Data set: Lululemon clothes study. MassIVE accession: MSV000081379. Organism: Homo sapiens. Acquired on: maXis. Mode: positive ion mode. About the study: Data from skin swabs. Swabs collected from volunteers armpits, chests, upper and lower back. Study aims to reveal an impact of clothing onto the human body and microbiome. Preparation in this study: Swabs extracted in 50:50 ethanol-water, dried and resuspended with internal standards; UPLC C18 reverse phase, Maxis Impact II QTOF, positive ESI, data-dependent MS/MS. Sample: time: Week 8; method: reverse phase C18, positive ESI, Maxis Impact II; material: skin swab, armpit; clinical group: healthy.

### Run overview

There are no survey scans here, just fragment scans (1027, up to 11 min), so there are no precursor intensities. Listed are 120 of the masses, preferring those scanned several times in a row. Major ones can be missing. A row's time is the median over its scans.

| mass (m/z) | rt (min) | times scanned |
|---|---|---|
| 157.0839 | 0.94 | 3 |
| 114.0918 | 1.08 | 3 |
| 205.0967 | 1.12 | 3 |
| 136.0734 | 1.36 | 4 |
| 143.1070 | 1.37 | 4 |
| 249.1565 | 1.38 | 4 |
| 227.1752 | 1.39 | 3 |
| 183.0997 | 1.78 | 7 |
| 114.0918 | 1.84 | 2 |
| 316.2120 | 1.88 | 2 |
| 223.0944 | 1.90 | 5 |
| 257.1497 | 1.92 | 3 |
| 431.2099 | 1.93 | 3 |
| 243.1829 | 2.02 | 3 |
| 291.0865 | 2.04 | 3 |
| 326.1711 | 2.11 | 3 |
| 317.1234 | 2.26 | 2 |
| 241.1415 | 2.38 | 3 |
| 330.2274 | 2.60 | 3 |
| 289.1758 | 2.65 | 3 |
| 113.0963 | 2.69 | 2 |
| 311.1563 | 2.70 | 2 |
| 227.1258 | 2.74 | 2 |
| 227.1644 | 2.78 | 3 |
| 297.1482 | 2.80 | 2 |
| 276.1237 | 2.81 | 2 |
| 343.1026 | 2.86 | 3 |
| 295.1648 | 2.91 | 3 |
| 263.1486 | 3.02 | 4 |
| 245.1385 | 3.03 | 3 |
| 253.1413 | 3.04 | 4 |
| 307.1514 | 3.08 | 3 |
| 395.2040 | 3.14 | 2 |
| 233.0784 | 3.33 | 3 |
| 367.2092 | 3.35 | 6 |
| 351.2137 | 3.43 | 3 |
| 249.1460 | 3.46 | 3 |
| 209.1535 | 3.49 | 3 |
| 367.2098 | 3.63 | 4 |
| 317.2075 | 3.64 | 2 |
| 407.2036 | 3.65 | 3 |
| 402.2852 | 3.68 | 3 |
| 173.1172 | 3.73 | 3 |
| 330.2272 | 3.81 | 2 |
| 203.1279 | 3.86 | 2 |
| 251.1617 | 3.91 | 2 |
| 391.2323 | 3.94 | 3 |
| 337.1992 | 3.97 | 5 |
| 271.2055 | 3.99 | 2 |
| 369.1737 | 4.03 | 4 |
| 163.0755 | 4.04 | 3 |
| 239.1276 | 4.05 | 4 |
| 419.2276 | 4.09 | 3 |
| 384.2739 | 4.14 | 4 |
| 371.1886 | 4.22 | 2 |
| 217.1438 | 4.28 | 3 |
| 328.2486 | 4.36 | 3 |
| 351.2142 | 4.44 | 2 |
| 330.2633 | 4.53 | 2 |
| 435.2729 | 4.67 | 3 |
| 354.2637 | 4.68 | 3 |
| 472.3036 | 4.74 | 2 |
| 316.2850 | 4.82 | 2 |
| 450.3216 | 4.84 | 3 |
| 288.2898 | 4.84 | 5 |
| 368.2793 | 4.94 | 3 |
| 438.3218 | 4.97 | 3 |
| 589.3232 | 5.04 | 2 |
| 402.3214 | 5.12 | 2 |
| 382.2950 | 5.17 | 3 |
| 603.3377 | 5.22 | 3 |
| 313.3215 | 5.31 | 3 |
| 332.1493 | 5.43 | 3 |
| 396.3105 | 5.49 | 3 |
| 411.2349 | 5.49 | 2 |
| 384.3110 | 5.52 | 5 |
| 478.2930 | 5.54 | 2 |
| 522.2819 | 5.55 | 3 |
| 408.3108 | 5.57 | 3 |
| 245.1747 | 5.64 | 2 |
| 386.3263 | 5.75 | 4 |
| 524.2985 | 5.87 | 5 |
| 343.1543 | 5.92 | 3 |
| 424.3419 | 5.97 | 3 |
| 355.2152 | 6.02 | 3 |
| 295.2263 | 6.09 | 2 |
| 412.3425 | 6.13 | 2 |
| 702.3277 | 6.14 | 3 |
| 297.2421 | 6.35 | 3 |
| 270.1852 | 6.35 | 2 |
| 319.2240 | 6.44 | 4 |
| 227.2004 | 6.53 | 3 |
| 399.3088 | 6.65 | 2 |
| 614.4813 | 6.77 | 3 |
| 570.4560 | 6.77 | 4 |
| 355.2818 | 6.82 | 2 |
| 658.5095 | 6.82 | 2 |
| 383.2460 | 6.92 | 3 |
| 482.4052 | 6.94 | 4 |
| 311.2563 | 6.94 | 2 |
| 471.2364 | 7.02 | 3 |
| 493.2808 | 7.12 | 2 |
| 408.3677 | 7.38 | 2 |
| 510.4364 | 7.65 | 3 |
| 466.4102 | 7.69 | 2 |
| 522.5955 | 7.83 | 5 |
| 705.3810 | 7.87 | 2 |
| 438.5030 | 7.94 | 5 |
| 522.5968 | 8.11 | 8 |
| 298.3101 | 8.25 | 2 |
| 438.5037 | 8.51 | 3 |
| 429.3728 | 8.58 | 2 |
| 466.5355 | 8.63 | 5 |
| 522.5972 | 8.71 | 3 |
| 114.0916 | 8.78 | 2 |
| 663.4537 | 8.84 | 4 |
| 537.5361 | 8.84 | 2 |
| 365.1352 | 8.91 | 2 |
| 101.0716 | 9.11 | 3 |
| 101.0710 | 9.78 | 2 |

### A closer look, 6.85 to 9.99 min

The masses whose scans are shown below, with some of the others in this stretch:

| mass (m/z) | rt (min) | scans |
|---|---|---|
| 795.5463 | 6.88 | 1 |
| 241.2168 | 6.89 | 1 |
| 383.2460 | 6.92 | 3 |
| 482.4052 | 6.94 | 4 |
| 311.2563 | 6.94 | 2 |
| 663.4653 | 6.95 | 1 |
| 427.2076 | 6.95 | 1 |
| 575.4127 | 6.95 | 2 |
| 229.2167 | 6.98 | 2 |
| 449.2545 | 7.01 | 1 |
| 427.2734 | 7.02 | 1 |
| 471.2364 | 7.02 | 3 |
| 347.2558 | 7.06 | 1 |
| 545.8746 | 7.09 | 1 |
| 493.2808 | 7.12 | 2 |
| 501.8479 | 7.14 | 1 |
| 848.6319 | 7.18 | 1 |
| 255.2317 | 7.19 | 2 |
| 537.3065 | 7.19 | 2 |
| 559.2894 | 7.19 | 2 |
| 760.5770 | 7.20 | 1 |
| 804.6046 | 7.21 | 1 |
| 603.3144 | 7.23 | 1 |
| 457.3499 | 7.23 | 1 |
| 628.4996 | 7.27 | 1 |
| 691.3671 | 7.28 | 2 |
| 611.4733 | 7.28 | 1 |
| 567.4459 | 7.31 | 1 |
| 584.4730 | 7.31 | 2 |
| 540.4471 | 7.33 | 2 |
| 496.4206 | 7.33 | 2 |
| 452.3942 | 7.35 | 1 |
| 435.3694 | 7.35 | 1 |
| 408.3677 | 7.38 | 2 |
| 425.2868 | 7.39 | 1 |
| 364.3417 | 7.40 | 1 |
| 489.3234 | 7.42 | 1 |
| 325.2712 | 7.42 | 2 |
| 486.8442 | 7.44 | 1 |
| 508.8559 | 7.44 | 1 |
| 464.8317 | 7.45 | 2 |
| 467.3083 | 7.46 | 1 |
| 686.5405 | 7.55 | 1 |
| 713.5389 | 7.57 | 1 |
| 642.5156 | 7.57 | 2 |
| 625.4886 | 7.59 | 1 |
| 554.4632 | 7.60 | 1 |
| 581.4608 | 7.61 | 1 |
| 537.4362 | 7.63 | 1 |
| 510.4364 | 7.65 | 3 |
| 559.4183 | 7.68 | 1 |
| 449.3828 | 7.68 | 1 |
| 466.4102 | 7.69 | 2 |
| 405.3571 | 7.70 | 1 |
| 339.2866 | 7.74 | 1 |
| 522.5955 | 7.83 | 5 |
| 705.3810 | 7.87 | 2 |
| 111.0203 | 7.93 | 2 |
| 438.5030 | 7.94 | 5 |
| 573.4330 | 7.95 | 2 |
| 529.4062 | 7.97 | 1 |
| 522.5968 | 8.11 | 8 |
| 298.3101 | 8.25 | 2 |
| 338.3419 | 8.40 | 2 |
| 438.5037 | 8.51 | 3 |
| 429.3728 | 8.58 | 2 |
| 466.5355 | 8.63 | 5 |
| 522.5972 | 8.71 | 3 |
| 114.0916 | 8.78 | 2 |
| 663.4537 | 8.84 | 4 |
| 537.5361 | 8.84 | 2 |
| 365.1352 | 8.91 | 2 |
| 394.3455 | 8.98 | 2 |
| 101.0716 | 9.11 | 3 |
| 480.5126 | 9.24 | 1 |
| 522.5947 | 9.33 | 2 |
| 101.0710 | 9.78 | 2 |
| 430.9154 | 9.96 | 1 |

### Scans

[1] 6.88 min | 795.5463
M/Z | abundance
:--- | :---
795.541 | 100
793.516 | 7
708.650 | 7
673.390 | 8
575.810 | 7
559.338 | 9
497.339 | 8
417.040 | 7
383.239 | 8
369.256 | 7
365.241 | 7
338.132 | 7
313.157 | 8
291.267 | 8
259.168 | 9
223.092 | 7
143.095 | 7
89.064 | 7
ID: [M+Na]+ of C39H80O14; best candidate, uncertain: CC(O)COC(C)COC(C)COC(C)COC(C)COC(C)COC(C)COC(C)COC(C)COC(C)COC(C)COC(C)COC(C)CO. A better scan would help confirm this. Estimated probability 0.54.
Possible structures for C39H80O14 [M+Na]+ (probability): CC(O)COC(C)COC(C)COC(C)COC(C)COC(C)COC(C)COC(C)COC(C)COC(C)COC(C)COC(C)COC(C)CO: 0.54 | not listed: 0.46
Peaks: m/z 559.338 C25H51O13+ | m/z 795.541 C39H80NaO14+ (precursor)

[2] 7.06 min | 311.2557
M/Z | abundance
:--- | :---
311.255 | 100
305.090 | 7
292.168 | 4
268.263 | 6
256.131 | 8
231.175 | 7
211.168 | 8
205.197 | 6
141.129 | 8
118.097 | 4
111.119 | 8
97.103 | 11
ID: Best ion formula, uncertain: C19H35O3+. A better scan would help confirm this. Estimated probability 0.77.
Possible structures for C19H34O3 [M+H]+ (probability): S-Methoprene, COC(C)(C)CCCC(C)CC=CC(C)=CC(=O)OC(C)C: 0.04 | 14-(oxan-2-yloxy)tetradec-5-yn-4-ol, CCCC(O)C#CCCCCCCCCOC1CCCCO1: 0.03 | 14-(oxan-2-yloxy)tetradec-4-yn-3-ol, CCC(O)C#CCCCCCCCCCOC1CCCCO1: 0.03 | 1-(oxan-2-yloxy)tetradec-4-yn-7-ol, CCCCCCCC(O)CC#CCCCOC1CCCCO1: 0.03 | not listed: 0.87
Peaks: m/z 97.103 C7H13+ | m/z 141.129 C9H17O+ | m/z 205.197 C15H25+ | m/z 211.168 C13H23O2+ | m/z 231.175 C16H23O+ | m/z 311.255 C19H35O3+ (precursor)

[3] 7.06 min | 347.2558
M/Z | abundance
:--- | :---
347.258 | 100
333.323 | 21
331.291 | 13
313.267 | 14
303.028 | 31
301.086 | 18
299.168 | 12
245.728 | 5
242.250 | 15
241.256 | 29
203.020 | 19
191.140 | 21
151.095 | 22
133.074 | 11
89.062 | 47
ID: Losses from the precursor: H2S to 313.267. Fragments with one fitting formula: 89.062 C4H9O2+. No formula scored well. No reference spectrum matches.

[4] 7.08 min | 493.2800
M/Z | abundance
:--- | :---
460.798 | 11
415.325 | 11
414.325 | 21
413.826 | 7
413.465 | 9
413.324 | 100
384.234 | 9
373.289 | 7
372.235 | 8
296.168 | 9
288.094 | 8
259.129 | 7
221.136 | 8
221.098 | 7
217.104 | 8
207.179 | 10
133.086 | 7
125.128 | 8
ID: Tentatively CCCCCCCCCCCCCCOCCOCCOCCOCCOS(=O)(=O)O or a related isomer (C22H46O8S, [M+Na]+). This ion alone may not settle the call. Estimated probability 0.66.
Peaks: m/z 133.086 C6H13O3+ | m/z 413.324 C22H46NaO5+

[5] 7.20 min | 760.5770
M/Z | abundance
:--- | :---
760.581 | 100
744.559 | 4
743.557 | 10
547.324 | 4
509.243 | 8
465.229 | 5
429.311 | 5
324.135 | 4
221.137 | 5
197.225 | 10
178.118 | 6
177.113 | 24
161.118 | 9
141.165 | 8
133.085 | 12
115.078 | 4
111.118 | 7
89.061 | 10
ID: C38H82NO13+; most likely C38H78O13 as [M+NH4]+. No structure assigned. Estimated probability 0.75.
Possible structures for C38H78O13 [M+NH4]+ (probability): CCCCCCCCCCCCCCOCCOCCOCCOCCOCCOCCOCCOCCOCCOCCOCCOCCO: 0.29 | CCCCCCCCOCCOCCOCCOCCOCCOCCOCCOCCOCCOCCOCCOCCOCCCCCC: 0.07 | CCCCCCCCCCOCCOCCOCCOCCOCCOCCOCCOCCOCCOCCOCCOCCOCCCC: 0.06 | CCCCCCCCCCCCCCCCOC(O)COCCOCCOCCOCCOCCOCCOCCOCCOCCOCCO: 0.05 | CCCCCCCCCCCCCCCCOCCOCCOCCOCCOCC(O)COCC(O)COCCOCCOCCOCCO: 0.05 | not listed: 0.48
Peaks: m/z 89.061 C4H9O2+ | m/z 111.118 C8H15+ | m/z 133.085 C6H13O3+ | m/z 141.165 C10H21+ | m/z 161.118 C8H17O3+ | m/z 177.113 C8H17O4+ | m/z 197.225 C14H29+ | m/z 221.137 C10H21O5+ | m/z 743.557 C38H79O13+ | m/z 760.581 C38H82NO13+ (precursor)

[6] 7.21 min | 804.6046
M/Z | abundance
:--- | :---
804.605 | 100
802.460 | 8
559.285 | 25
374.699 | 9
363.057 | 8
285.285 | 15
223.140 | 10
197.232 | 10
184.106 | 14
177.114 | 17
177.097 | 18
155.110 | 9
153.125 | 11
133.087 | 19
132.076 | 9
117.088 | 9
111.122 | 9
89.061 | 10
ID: Best ion formula, uncertain: C40H86NO14+. This ion alone may not settle the call.

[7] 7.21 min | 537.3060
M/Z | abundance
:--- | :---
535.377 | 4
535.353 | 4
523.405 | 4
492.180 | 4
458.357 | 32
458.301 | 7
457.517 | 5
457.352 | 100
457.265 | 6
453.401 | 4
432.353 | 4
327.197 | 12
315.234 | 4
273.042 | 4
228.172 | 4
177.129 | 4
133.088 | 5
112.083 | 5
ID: Best ion formula, uncertain: C24H50NaO9S+. This ion alone may not settle the call. Estimated probability 0.64.
Peaks: m/z 133.088 C6H13O3+ | m/z 327.197 C16H32NaO3S+ | m/z 457.352 C24H50NaO6+

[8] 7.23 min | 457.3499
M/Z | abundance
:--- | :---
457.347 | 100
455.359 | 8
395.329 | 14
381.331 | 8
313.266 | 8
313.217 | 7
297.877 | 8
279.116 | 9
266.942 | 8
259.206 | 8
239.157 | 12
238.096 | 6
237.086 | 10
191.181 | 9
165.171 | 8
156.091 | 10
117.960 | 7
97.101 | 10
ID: Best ion formula, uncertain: C24H50NaO6+. This ion alone may not settle the call.

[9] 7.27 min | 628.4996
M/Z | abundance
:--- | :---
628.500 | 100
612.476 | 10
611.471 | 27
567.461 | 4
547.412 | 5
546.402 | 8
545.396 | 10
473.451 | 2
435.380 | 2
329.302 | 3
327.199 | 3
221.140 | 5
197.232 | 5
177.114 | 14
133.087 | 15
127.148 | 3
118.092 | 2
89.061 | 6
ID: Best ion formula, uncertain: C32H70NO10+. Estimated probability 0.68.
Peaks: m/z 89.061 C4H9O2+ | m/z 127.148 C9H19+ | m/z 133.087 C6H13O3+ | m/z 221.140 C10H21O5+ | m/z 329.302 C20H41O3+ | m/z 473.451 C29H61O4+ | m/z 611.471 C32H67O10+ | m/z 628.500 C32H70NO10+ (precursor)

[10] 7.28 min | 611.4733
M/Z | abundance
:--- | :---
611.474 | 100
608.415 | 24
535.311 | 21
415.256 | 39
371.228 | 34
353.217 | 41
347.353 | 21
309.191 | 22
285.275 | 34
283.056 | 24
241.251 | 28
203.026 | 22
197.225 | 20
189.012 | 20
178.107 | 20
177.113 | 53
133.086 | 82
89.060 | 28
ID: Best ion formula, uncertain: C32H67O10+.

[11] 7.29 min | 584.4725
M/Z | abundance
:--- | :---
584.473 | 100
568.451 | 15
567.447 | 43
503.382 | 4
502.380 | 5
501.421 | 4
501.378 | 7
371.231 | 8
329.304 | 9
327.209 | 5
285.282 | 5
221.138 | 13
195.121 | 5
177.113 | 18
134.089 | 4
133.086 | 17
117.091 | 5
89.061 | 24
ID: C30H66NO9+; most likely C30H62O9 as [M+NH4]+. No structure assigned. Estimated probability 0.89.
Possible structures for C30H62O9 [M+NH4]+ (probability): CCCCCCCCCCCCCCOCCOCCOCCOCCOCCOCCOCCOCCO: 0.51 | not listed: 0.49
Peaks: m/z 89.061 C4H9O2+ | m/z 117.091 C6H13O2+ | m/z 133.086 C6H13O3+ | m/z 177.113 C8H17O4+ | m/z 195.121 C8H19O5+ | m/z 221.138 C10H21O5+ | m/z 285.282 C18H37O2+ | m/z 371.231 C16H35O9+ | m/z 501.421 C29H57O6+ | m/z 567.447 C30H63O9+ | m/z 584.473 C30H66NO9+ (precursor)

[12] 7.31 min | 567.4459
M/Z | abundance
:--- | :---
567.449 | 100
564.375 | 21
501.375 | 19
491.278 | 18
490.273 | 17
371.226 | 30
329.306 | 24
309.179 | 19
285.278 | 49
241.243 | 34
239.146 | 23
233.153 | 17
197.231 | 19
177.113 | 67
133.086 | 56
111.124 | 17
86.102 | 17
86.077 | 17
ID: Comes out with scan 11, and together they fit one molecule, C30H62O9, as [M+NH4]+ there and [M+H]+ here. So this ion is probably C30H63O9+.

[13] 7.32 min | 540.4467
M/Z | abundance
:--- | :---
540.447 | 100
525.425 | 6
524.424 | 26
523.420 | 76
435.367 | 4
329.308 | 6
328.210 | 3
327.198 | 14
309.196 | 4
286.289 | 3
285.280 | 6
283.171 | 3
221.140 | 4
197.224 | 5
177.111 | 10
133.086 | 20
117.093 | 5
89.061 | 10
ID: Tentatively CCCCCCCCCCCCCCOCCOCCOCCOCCOCCOCCOCCO or a related isomer (C28H58O8, [M+NH4]+). Estimated probability 0.62.
Peaks: m/z 285.280 C18H37O2+ | m/z 327.198 C14H31O8+ | m/z 435.367 C24H51O6+ | m/z 523.420 C28H59O8+ | m/z 540.447 C28H62NO8+ (precursor)

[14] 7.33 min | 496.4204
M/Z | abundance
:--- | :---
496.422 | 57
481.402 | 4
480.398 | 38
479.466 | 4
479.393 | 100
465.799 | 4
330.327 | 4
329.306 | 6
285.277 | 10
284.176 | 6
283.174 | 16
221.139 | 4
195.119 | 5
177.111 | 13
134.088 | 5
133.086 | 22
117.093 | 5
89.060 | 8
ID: Tentatively 3,6,9,12,15,18-Hexaoxadotriacontan-1-ol, CCCCCCCCCCCCCCOCCOCCOCCOCCOCCOCCO or a related isomer (C26H54O7, [M+NH4]+). Estimated probability 0.64.
Peaks: m/z 117.093 C6H13O2+ | m/z 283.174 C12H27O7+ | m/z 479.393 C26H55O7+ | m/z 496.422 C26H58NO7+ (precursor)

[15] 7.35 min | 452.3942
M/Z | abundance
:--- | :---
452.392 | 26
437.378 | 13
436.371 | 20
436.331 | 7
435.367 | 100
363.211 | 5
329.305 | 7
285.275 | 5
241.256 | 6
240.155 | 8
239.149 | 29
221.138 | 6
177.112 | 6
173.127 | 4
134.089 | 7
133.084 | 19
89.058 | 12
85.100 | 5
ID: Best ion formula, uncertain: C24H54NO6+. This ion alone may not settle the call. Estimated probability 0.89.
Peaks: m/z 85.100 C6H13+ | m/z 239.149 C10H23O6+ | m/z 435.367 C24H51O6+ | m/z 452.392 C24H54NO6+ (precursor)

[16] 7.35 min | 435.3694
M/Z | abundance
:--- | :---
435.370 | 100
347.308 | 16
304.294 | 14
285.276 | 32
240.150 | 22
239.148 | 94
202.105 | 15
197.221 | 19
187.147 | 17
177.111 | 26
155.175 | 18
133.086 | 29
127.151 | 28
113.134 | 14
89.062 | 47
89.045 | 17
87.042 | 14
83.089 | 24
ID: C24H51O6+; most likely C24H50O6 as [M+H]+. No structure assigned.

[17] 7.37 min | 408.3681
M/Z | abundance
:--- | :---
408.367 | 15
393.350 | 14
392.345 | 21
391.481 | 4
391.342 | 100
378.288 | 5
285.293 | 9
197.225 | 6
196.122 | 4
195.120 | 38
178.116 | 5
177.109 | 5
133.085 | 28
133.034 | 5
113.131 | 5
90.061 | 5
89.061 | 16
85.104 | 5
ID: Best ion formula, uncertain: C22H50NO5+. This ion alone may not settle the call. Estimated probability 0.78.
Peaks: m/z 113.131 C8H17+ | m/z 197.225 C14H29+ | m/z 391.342 C22H47O5+ | m/z 408.367 C22H50NO5+ (precursor)

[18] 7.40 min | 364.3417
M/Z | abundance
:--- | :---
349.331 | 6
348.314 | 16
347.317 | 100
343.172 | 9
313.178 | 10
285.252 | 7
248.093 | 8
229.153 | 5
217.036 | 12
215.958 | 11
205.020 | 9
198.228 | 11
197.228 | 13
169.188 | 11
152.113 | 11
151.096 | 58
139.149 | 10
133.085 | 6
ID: Best ion formula, uncertain: C20H46NO4+. This ion alone may not settle the call. Estimated probability 0.86.
Peaks: m/z 139.149 C10H19+ | m/z 151.096 C6H15O4+ | m/z 197.228 C14H29+ | m/z 347.317 C20H43O4+ | m/z 348.314 C19H42NO4+

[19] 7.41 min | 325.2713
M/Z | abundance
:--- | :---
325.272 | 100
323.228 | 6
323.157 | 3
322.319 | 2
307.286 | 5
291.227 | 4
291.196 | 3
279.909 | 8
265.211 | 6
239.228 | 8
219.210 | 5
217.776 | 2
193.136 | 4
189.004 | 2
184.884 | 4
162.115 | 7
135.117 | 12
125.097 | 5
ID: Ion formula C18H38NaO3+; adduct and structure open. This ion alone may not settle the call.

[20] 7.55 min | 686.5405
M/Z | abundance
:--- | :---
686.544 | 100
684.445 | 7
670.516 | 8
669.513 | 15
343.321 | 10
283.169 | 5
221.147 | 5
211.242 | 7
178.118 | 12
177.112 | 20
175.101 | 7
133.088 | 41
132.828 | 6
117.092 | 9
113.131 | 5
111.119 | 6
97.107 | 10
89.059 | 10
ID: C35H76NO11+; most likely C35H72O11 as [M+NH4]+. No structure assigned. Estimated probability 0.75.
Possible structures for C35H72O11 [M+NH4]+ (probability): CCCCCCCCCCCCCCCOCCOCCOCCOCCOCCOCCOCCOCCOCCOCCO: 0.20 | not listed: 0.80
Peaks: m/z 89.059 C4H9O2+ | m/z 113.131 C8H17+ | m/z 117.092 C6H13O2+ | m/z 133.088 C6H13O3+ | m/z 177.112 C8H17O4+ | m/z 211.242 C15H31+ | m/z 283.169 C19H23O2+ | m/z 343.321 C21H43O3+ | m/z 669.513 C35H73O11+ | m/z 670.516 C34H72NO11+ | m/z 686.544 C35H76NO11+ (precursor)

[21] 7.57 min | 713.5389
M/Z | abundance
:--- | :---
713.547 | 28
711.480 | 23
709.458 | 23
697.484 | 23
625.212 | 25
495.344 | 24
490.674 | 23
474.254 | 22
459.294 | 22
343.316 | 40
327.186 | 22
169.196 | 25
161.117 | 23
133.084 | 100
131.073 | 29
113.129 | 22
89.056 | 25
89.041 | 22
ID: Best ion formula, uncertain: C37H77O12+. A better scan would help confirm this. Some main peaks are unassigned, so the spectrum may be mixed.

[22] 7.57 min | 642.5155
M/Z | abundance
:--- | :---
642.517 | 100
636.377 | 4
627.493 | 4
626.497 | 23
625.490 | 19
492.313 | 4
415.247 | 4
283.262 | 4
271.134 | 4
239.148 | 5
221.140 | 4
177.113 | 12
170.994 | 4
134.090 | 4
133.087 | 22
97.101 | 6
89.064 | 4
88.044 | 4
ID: Best ion formula, uncertain: C33H72NO10+.

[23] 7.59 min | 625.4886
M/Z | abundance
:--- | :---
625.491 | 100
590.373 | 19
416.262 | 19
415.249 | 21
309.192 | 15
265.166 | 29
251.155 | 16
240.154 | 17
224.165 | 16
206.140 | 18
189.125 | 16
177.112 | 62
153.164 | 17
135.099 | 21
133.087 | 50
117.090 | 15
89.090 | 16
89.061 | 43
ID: Best ion formula, uncertain: C33H69O10+.

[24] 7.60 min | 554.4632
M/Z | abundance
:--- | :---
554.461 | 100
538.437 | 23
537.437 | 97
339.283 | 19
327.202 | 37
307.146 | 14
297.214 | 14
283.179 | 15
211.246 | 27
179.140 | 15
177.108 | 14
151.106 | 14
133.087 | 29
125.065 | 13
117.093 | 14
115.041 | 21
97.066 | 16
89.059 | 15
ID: Ion formula C29H64NO8+; adduct and structure open. A better scan would help confirm this.

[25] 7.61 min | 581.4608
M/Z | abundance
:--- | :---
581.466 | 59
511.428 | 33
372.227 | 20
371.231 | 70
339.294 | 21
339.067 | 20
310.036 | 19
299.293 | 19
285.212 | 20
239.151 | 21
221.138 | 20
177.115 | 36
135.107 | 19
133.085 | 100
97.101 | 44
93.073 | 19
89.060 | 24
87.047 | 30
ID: Ion formula C31H65O9+; adduct and structure open. A better scan would help confirm this. Some main peaks are unassigned, so the spectrum may be mixed.

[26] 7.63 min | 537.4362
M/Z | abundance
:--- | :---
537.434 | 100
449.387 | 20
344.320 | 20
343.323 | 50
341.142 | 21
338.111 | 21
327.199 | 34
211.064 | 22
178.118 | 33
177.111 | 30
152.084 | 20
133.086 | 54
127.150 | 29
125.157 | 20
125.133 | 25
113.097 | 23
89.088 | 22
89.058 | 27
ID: Ion formula C29H61O8+; adduct and structure open. A better scan would help confirm this.

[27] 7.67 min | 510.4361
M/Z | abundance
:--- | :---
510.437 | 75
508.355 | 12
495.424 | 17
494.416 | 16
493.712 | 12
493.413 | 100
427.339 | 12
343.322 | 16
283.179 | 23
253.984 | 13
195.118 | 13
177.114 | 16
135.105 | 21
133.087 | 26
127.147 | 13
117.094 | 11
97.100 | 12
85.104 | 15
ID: Ion formula C27H60NO7+; adduct and structure open. A better scan would help confirm this.

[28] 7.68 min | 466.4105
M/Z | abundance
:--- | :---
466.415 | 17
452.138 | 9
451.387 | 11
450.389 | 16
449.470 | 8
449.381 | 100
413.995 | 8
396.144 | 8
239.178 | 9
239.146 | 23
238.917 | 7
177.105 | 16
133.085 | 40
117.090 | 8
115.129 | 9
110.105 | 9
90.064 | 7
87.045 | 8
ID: Best ion formula, uncertain: C25H56NO6+. This ion alone may not settle the call. Estimated probability 0.87.
Peaks: m/z 87.045 C4H7O2+ | m/z 117.090 C6H13O2+ | m/z 449.381 C25H53O6+ | m/z 466.415 C25H56NO6+ (precursor)

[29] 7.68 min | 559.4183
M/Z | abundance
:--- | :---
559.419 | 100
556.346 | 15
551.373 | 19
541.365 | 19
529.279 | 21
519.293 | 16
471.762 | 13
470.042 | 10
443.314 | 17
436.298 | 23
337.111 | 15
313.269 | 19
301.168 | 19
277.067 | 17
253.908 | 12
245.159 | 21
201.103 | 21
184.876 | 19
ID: Ion formula C29H60NaO8+; adduct and structure open. This ion alone may not settle the call.

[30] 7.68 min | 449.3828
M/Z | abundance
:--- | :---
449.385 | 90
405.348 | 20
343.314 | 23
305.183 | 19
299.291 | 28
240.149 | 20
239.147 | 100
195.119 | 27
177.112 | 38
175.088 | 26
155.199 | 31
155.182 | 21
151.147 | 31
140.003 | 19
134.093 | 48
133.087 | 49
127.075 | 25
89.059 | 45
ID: C25H53O6+; most likely C25H52O6 as [M+H]+. No structure assigned. Estimated probability 0.82. Class: Organooxygen compounds.
Possible structures for C25H52O6 [M+H]+ (probability): CCCCCCCCCCCCCCCOCCOCCOCCOCCOCCO: 0.38 | CCCCCCCCOCCOCCOCCOCCOCCOCCCCCCC: 0.08 | CCCCCCCCCCOCCOCCOCCOCCOCCOCCCCC: 0.05 | CCCCCCCCCCOCCOCCOCCOCCOCCOCC(C)CC: 0.04 | not listed: 0.45
Peaks: m/z 127.075 C7H11O2+ | m/z 151.147 C11H19+ | m/z 239.147 C10H23O6+ | m/z 299.291 C19H39O2+ | m/z 449.385 C25H53O6+ (precursor)

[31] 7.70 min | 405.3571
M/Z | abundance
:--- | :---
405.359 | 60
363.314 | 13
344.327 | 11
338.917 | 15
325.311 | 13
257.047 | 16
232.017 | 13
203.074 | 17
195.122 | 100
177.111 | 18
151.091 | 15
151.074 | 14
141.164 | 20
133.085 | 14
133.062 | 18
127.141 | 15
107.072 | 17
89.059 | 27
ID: Best ion formula, uncertain: C23H49O5+. Estimated probability 0.58.
Possible structures for C23H48O5 [M+H]+ (probability): 2-[2-[2-(2-pentadecoxyethoxy)ethoxy]ethoxy]ethanol, CCCCCCCCCCCCCCCOCCOCCOCCOCCO: 0.38 | not listed: 0.62
Peaks: m/z 107.072 C4H11O3+ | m/z 141.164 C10H21+ | m/z 195.122 C8H19O5+ | m/z 325.311 C21H41O2+ | m/z 363.314 C20H43O5+ | m/z 405.359 C23H49O5+ (precursor)

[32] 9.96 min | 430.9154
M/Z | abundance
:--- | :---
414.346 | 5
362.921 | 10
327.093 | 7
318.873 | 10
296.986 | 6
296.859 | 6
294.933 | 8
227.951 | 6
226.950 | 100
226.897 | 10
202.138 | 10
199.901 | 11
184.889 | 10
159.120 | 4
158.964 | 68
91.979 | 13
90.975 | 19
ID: Reads as salt cluster ion. Estimated probability 0.80.

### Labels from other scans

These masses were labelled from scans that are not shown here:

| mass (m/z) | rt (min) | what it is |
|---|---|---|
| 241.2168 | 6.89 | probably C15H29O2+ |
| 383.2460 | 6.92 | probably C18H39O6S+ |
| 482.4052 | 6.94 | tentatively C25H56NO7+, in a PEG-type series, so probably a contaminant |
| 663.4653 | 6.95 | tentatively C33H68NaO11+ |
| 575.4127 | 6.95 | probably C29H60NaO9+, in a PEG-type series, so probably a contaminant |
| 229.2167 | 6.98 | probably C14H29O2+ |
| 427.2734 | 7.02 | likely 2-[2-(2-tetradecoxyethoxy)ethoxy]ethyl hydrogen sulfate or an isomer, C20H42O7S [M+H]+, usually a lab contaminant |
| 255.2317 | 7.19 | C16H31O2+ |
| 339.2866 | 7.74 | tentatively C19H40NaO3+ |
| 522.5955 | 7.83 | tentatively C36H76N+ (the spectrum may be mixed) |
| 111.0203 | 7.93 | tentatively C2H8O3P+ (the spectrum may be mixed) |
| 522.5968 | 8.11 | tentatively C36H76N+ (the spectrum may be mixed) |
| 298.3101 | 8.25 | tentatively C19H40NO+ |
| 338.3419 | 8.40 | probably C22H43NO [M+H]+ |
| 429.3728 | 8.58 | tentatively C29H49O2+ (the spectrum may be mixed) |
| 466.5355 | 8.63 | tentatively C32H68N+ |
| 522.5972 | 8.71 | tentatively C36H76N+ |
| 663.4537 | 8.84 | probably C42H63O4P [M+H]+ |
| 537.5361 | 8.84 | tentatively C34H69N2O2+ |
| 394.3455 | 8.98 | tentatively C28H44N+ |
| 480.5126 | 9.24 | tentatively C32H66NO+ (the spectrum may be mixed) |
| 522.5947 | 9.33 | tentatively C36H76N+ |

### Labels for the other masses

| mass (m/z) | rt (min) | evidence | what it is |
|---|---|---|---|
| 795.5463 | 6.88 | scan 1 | tentatively CC(O)COC(C)COC(C)COC(C)COC(C)COC(C)COC(C)COC(C)COC(C)COC(C)COC(C)COC(C)COC(C)CO, C39H80O14 [M+Na]+, usually a lab contaminant |
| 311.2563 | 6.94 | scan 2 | tentatively C19H35O3+, in a PEG-type series, so probably a contaminant |
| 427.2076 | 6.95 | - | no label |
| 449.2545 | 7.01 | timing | probably [M+Na]+ of the molecule that gives 427.2734 (C20H42O7S), usually a lab contaminant |
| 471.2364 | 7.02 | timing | probably [M+2Na-H]+ of the molecule that gives 427.2734 (C20H42O7S), usually a lab contaminant |
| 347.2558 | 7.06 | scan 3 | no label |
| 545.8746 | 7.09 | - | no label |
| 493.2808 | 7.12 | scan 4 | tentatively CCCCCCCCCCCCCCOCCOCCOCCOCCOS(=O)(=O)O or an isomer, C22H46O8S [M+Na]+, usually a lab contaminant |
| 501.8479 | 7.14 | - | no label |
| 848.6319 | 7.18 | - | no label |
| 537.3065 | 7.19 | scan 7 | tentatively C24H50NaO9S+ |
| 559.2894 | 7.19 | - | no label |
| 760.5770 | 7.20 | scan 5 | probably C38H78O13 [M+NH4]+ |
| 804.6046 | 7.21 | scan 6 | tentatively C40H86NO14+ |
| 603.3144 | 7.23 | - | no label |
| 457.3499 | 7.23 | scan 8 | tentatively C24H50NaO6+ |
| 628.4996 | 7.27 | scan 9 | tentatively C32H70NO10+, in a PEG-type series, so probably a contaminant |
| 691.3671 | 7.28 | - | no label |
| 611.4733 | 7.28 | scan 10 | tentatively C32H67O10+ |
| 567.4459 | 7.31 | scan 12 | probably C30H62O9 [M+H]+ (the spectrum may be mixed) |
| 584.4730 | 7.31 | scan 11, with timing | probably [M+NH4]+ of the molecule that gives 567.4459 (C30H62O9) |
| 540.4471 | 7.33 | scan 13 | tentatively CCCCCCCCCCCCCCOCCOCCOCCOCCOCCOCCOCCO or an isomer, C28H58O8 [M+NH4]+, usually a lab contaminant |
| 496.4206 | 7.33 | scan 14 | tentatively 3,6,9,12,15,18-Hexaoxadotriacontan-1-ol or an isomer, C26H54O7 [M+NH4]+, usually a lab contaminant |
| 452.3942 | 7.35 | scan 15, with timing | probably [M+NH4]+ of the molecule that gives 435.3694 (C24H50O6) |
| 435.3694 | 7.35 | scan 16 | probably C24H50O6 [M+H]+ |
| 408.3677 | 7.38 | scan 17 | tentatively C22H50NO5+, in a PEG-type series, so probably a contaminant |
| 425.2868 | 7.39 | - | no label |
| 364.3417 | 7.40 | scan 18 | tentatively C20H46NO4+, in a PEG-type series, so probably a contaminant |
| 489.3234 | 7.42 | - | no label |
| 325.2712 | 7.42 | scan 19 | probably C18H38NaO3+ |
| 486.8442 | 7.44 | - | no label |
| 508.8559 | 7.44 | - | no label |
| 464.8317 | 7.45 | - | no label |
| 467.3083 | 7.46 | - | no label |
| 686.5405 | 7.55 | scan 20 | probably C35H72O11 [M+NH4]+ |
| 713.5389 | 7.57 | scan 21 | tentatively C37H77O12+ (the spectrum may be mixed) |
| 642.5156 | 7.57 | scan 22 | tentatively C33H72NO10+ |
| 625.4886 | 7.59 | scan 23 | tentatively C33H69O10+ |
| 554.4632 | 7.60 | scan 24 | probably C29H64NO8+ |
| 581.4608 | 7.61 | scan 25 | probably C31H65O9+ (the spectrum may be mixed) |
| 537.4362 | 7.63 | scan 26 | probably C29H61O8+ |
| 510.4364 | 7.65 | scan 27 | probably C27H60NO7+ |
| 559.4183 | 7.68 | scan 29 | probably C29H60NaO8+ |
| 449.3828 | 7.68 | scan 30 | probably C25H52O6 [M+H]+ |
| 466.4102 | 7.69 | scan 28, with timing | probably [M+NH4]+ of the molecule that gives 449.3828 (C25H52O6) |
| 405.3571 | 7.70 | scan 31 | tentatively C23H49O5+ |
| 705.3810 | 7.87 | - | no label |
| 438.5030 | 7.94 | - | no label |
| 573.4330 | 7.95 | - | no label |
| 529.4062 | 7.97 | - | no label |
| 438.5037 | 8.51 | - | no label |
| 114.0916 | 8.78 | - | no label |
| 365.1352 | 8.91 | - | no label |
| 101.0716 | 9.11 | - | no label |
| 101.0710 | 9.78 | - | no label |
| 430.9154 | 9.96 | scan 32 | probably a salt cluster ion |

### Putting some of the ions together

- At 7.02 min, 3 masses probably come from one molecule, likely 2-[2-(2-tetradecoxyethoxy)ethoxy]ethyl hydrogen sulfate or an isomer (C20H42O7S), usually a lab contaminant: 427.2734 [M+H]+, 449.2545 [M+Na]+ and 471.2364 [M+2Na-H]+.
- At 7.31 min, 2 masses probably come from one molecule, C30H62O9: 567.4459 [M+H]+ and 584.4730 [M+NH4]+.
- At 7.35 min, 2 masses probably come from one molecule, C24H50O6: 435.3694 [M+H]+ and 452.3942 [M+NH4]+.
- At 7.68 min, 2 masses probably come from one molecule, C25H52O6: 449.3828 [M+H]+ and 466.4102 [M+NH4]+.